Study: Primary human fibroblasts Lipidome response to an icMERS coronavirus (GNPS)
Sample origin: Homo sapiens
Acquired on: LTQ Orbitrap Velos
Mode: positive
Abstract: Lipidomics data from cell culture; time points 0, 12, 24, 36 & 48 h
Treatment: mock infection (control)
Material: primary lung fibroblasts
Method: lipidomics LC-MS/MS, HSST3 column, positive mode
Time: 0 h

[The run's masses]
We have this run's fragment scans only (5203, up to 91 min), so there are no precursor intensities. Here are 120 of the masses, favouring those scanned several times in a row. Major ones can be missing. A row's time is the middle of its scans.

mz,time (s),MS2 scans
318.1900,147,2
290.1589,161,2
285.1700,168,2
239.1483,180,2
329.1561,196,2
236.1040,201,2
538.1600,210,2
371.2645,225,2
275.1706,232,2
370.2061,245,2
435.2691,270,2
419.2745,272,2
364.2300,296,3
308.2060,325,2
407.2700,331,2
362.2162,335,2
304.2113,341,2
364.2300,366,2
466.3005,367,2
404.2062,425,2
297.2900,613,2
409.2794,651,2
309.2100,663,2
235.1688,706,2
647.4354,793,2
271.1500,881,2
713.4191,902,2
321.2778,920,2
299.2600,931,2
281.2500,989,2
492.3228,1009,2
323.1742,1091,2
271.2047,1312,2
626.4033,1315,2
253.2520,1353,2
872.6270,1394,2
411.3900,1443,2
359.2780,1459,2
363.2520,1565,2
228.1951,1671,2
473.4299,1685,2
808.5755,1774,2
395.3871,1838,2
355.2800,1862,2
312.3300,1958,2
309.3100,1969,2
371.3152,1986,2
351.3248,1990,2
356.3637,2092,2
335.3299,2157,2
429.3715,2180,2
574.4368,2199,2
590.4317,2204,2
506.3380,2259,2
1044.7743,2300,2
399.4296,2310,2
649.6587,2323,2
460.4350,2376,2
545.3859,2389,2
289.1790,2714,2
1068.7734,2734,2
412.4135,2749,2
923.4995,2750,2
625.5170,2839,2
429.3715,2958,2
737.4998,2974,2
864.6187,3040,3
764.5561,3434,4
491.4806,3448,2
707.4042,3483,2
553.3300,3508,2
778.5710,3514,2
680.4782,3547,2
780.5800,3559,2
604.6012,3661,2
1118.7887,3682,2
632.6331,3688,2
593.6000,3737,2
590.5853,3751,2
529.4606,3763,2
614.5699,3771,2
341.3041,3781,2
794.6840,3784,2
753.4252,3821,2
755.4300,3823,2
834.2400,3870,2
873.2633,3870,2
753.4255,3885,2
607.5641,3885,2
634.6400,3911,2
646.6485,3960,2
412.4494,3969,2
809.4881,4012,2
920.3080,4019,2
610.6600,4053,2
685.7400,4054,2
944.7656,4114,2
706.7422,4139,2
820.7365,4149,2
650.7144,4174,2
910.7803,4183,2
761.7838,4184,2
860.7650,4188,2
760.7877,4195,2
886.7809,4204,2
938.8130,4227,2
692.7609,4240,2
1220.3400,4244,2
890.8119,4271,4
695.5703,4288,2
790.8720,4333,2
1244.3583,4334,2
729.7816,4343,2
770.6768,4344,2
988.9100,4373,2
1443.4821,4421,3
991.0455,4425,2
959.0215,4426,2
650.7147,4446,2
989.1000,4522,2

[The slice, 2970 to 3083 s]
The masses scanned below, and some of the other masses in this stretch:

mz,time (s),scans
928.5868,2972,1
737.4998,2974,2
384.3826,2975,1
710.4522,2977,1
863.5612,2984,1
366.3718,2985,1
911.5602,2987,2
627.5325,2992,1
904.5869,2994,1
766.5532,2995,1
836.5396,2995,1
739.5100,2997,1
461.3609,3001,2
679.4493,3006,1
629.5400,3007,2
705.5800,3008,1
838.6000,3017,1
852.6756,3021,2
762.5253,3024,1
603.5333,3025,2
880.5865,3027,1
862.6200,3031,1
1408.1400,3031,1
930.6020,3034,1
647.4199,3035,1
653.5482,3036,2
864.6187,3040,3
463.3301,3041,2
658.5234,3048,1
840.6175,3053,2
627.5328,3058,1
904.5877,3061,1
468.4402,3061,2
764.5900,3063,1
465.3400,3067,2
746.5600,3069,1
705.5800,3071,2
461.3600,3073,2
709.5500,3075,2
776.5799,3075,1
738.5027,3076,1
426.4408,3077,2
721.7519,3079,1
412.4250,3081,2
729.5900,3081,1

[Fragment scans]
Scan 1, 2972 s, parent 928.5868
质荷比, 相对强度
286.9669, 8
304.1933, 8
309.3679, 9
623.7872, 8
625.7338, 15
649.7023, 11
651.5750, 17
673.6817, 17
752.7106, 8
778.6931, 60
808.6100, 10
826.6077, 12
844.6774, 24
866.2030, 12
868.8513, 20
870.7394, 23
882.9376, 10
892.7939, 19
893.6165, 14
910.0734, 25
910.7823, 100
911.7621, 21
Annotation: Tentative composition C49H87NO13P+. Some main peaks are unassigned, so the spectrum may be mixed.

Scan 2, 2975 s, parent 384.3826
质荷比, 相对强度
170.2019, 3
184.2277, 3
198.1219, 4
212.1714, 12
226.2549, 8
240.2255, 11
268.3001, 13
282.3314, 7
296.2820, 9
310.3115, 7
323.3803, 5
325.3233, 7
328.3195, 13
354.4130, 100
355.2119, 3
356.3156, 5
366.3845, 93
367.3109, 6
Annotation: Tentative composition C24H50NO2+.

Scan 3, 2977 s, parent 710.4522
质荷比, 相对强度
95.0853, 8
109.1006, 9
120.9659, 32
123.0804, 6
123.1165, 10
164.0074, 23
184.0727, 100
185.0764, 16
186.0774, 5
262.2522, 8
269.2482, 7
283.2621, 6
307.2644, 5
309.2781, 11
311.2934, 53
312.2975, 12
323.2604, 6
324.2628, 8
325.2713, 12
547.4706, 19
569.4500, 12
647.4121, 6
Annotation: Fragments with one fitting formula: 123.1165 C9H15+, 123.0804 C8H11O+, 109.1006 C8H13+, 95.0853 C7H11+.

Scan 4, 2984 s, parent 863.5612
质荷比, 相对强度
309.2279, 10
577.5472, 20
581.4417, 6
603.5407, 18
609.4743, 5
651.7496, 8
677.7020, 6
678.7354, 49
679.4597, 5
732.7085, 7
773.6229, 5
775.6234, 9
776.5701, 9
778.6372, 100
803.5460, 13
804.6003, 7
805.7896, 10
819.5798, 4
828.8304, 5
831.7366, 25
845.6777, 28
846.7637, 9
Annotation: Tentative composition C45H84O13P+. Some main peaks are unassigned, so the spectrum may be mixed.

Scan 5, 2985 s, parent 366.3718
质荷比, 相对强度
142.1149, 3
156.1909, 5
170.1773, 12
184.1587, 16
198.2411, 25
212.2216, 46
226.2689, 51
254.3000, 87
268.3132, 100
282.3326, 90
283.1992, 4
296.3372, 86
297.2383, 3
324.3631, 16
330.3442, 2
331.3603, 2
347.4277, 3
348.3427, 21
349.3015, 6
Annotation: Tentative composition C24H48NO+. Some main peaks are unassigned, so the spectrum may be mixed.

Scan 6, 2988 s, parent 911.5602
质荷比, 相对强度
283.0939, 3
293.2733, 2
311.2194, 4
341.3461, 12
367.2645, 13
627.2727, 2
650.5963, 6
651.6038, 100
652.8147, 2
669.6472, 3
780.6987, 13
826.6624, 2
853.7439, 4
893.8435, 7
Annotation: C49H84O13P+; most likely C49H83O13P as [M+H]+. No structure assigned. Class: Glycerophospholipids. A better scan would help confirm this.
Assigned peaks:
- 651.6038 C45H79O2+

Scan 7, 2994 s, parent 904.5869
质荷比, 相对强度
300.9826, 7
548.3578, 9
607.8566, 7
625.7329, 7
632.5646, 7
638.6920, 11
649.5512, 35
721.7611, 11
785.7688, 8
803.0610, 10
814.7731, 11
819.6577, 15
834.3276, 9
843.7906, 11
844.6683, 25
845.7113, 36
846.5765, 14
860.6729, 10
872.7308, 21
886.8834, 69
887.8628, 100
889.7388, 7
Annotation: Tentative composition C47H87NO13P+. Some main peaks are unassigned, so the spectrum may be mixed.

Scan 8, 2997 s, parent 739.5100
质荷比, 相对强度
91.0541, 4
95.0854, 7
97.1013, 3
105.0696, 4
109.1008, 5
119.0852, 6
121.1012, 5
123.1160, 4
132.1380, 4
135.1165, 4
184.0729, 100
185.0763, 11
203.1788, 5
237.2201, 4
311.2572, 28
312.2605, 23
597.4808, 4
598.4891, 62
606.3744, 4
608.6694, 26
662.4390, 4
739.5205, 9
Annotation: Fragments with one fitting formula: 121.1012 C9H13+, 119.0852 C9H11+, 109.1008 C8H13+, 95.0854 C7H11+.

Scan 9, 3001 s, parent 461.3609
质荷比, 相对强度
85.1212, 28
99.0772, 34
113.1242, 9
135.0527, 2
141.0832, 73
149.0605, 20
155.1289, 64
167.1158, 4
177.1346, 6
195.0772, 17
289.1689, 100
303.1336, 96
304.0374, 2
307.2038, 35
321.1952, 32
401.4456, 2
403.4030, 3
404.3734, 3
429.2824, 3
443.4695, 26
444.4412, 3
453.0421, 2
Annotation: Tentative composition C29H49O4+. A better scan would help confirm this. Some main peaks are unassigned, so the spectrum may be mixed.

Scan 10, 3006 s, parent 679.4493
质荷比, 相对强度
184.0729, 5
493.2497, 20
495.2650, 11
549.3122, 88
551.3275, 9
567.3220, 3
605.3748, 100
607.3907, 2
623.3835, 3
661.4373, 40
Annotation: Precursor loses H2O to 661.4373. Ranked ion formulas (unconfirmed): C49H59O2+ 0.47.

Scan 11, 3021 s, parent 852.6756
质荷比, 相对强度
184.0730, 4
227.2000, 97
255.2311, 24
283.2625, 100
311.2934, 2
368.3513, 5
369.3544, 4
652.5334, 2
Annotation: Tentative composition C46H94NO12+.
Assigned peaks:
- 368.3513 C23H46NO2+
- 283.2625 C18H35O2+
- 255.2311 C16H31O2+
- 227.2000 C14H27O2+
Structure candidates for C46H90O12 [M+NH4]+, most likely first:
- CCCCCCCCCCCCCCCC(=O)OCCOCCOCCOCCOCCOCCOCCOCCOCCOC(=O)CCCCCCCCCCC (0.45)
- none of these (0.55)

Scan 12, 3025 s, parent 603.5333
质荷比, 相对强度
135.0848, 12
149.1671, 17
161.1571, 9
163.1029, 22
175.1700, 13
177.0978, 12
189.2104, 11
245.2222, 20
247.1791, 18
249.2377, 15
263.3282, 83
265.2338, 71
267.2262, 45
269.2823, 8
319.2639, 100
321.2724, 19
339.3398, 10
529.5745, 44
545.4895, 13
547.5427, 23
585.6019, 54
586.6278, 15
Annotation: Tentative composition C39H71O4+.

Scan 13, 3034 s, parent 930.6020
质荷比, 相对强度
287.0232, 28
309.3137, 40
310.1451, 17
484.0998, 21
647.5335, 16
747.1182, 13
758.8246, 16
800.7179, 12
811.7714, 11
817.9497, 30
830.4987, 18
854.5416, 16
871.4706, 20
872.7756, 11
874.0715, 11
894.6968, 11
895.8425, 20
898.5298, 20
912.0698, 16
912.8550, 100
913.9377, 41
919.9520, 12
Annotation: Tentative composition C49H89NO13P+. This ion alone may not settle the call. Some main peaks are unassigned, so the spectrum may be mixed.

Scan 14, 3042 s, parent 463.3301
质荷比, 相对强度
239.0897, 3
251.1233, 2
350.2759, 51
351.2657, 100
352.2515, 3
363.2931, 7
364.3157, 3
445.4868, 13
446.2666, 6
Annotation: Tentatively 1,4-bis(octylamino)anthracene-9,10-dione, CCCCCCCCNc1ccc(NCCCCCCCC)c2c1C(=O)c1ccccc1C2=O or a related isomer (C30H42N2O2, [M+H]+). Class: Anthracenes. A better scan would help confirm this.
Assigned peaks:
- 351.2657 C25H35O+ (C5H8N2O lost)
Structure candidates for C30H42N2O2 [M+H]+, most likely first:
- 1,4-bis(octylamino)anthracene-9,10-dione, CCCCCCCCNc1ccc(NCCCCCCCC)c2c1C(=O)c1ccccc1C2=O (0.23)
- 1,4-bis(2-ethylhexylamino)anthracene-9,10-dione, CCCCC(CC)CNc1ccc(NCC(CC)CCCC)c2c1C(=O)c1ccccc1C2=O (0.23)
- none of these (0.54)

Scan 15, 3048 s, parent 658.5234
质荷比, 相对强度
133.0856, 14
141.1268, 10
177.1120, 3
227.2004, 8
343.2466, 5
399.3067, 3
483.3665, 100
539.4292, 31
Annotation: Ranked ion formulas (unconfirmed): C37H72NO8+ 0.66. Under C37H72NO8+: assigned product ions: 539.4292 C32H59O6+, 483.3665 C28H51O6+, 343.2466 C19H35O5+, 227.2004 C14H27O2+, 141.1268 C9H17O+.

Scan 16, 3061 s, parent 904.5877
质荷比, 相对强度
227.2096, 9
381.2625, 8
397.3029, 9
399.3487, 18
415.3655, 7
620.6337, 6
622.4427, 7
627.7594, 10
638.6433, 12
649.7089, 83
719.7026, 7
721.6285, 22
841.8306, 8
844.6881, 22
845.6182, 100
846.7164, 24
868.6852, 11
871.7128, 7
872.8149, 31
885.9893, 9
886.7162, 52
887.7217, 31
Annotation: Tentative composition C47H87NO13P+. Some main peaks are unassigned, so the spectrum may be mixed.

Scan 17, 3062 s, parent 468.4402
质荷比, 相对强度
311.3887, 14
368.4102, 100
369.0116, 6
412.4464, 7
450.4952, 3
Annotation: The ion is C29H58NO3+. A better scan would help confirm this.

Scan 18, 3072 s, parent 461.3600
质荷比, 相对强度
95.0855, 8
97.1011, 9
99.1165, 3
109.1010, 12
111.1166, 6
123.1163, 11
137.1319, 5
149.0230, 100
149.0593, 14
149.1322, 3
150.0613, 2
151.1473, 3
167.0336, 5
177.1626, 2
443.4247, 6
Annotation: C29H49O4+; most likely C29H48O4 as [M+H]+. No structure assigned. Class: Benzene and substituted derivatives.
Assigned peaks:
- 167.0336 C8H7O4+
- 149.0593 C9H9O2+
- 149.0230 C8H5O3+
- 137.1319 C10H17+
- 123.1163 C9H15+
- 111.1166 C8H15+
- 109.1010 C8H13+
- 97.1011 C7H13+
- 95.0855 C7H11+
Structure candidates for C29H48O4 [M+H]+, most likely first:
- 1-O-decyl 2-O-undecyl benzene-1,2-dicarboxylate, CCCCCCCCCCCOC(=O)c1ccccc1C(=O)OCCCCCCCCCC (0.19)
- 2-henicosoxycarbonylbenzoic acid, CCCCCCCCCCCCCCCCCCCCCOC(=O)c1ccccc1C(=O)O (0.07)
- 1-O-decyl 2-O-(9-methyldecyl) benzene-1,2-dicarboxylate, CCCCCCCCCCOC(=O)c1ccccc1C(=O)OCCCCCCCCC(C)C (0.03)
- none of these (0.71)

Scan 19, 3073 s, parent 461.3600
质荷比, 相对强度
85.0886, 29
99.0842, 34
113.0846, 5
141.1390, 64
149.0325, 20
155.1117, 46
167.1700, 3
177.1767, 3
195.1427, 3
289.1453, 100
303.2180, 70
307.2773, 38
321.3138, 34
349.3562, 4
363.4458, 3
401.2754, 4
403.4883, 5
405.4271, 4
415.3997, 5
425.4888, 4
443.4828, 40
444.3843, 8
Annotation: The ion is C29H49O4+. A better scan would help confirm this. Some main peaks are unassigned, so the spectrum may be mixed.

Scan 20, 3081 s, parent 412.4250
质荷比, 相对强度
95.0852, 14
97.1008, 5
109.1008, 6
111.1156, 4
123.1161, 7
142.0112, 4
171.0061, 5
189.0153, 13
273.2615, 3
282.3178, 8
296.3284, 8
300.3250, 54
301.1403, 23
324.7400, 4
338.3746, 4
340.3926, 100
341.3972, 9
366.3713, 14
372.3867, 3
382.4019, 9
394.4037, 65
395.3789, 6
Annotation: Fragments with one fitting formula: 123.1161 C9H15+, 109.1008 C8H13+, 97.1008 C7H13+, 95.0852 C7H11+.

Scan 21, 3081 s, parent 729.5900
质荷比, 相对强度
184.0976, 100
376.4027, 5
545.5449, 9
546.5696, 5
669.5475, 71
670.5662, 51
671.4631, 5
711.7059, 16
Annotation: Tentative composition C41H82N2O6P+. A better scan would help confirm this.

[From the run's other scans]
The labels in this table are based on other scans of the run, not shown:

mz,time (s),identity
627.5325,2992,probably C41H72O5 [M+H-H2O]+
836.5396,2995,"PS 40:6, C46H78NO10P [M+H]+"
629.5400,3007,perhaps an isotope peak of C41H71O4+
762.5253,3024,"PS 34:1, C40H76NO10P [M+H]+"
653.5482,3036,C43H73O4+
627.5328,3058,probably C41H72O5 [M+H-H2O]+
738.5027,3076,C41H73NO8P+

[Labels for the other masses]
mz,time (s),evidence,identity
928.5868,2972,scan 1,tentatively C49H87NO13P+ (the spectrum may be mixed)
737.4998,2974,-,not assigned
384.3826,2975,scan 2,tentatively C24H50NO2+
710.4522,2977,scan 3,not assigned
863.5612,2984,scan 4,tentatively C45H84O13P+ (the spectrum may be mixed)
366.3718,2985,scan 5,tentatively C24H48NO+ (the spectrum may be mixed)
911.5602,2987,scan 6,probably C49H83O13P [M+H]+
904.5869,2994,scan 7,tentatively C47H87NO13P+ (the spectrum may be mixed)
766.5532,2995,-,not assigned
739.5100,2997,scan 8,not assigned
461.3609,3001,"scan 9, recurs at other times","tentatively C29H49O4+ (the spectrum may be mixed) (perhaps background, or a peak's tail)"
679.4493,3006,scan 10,not assigned
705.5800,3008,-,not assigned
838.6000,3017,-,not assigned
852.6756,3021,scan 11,tentatively C46H94NO12+
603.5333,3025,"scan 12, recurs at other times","tentatively C39H71O4+ (perhaps background, or a peak's tail)"
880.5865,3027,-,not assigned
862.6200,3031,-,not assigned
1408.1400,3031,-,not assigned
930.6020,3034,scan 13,tentatively C49H89NO13P+ (the spectrum may be mixed)
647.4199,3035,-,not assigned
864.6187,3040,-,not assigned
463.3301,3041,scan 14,"tentatively 1,4-bis(octylamino)anthracene-9,10-dione or an isomer, C30H42N2O2 [M+H]+, usually a lab contaminant"
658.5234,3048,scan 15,not assigned
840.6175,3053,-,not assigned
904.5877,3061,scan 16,tentatively C47H87NO13P+ (the spectrum may be mixed)
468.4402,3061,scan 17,probably C29H58NO3+
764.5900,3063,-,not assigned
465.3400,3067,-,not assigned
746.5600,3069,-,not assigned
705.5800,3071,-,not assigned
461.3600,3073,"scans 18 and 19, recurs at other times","probably C29H48O4 [M+H]+ (perhaps background, or a peak's tail)"
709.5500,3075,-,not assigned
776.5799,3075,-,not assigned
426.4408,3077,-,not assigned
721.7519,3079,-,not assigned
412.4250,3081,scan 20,not assigned
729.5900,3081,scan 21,tentatively C41H82N2O6P+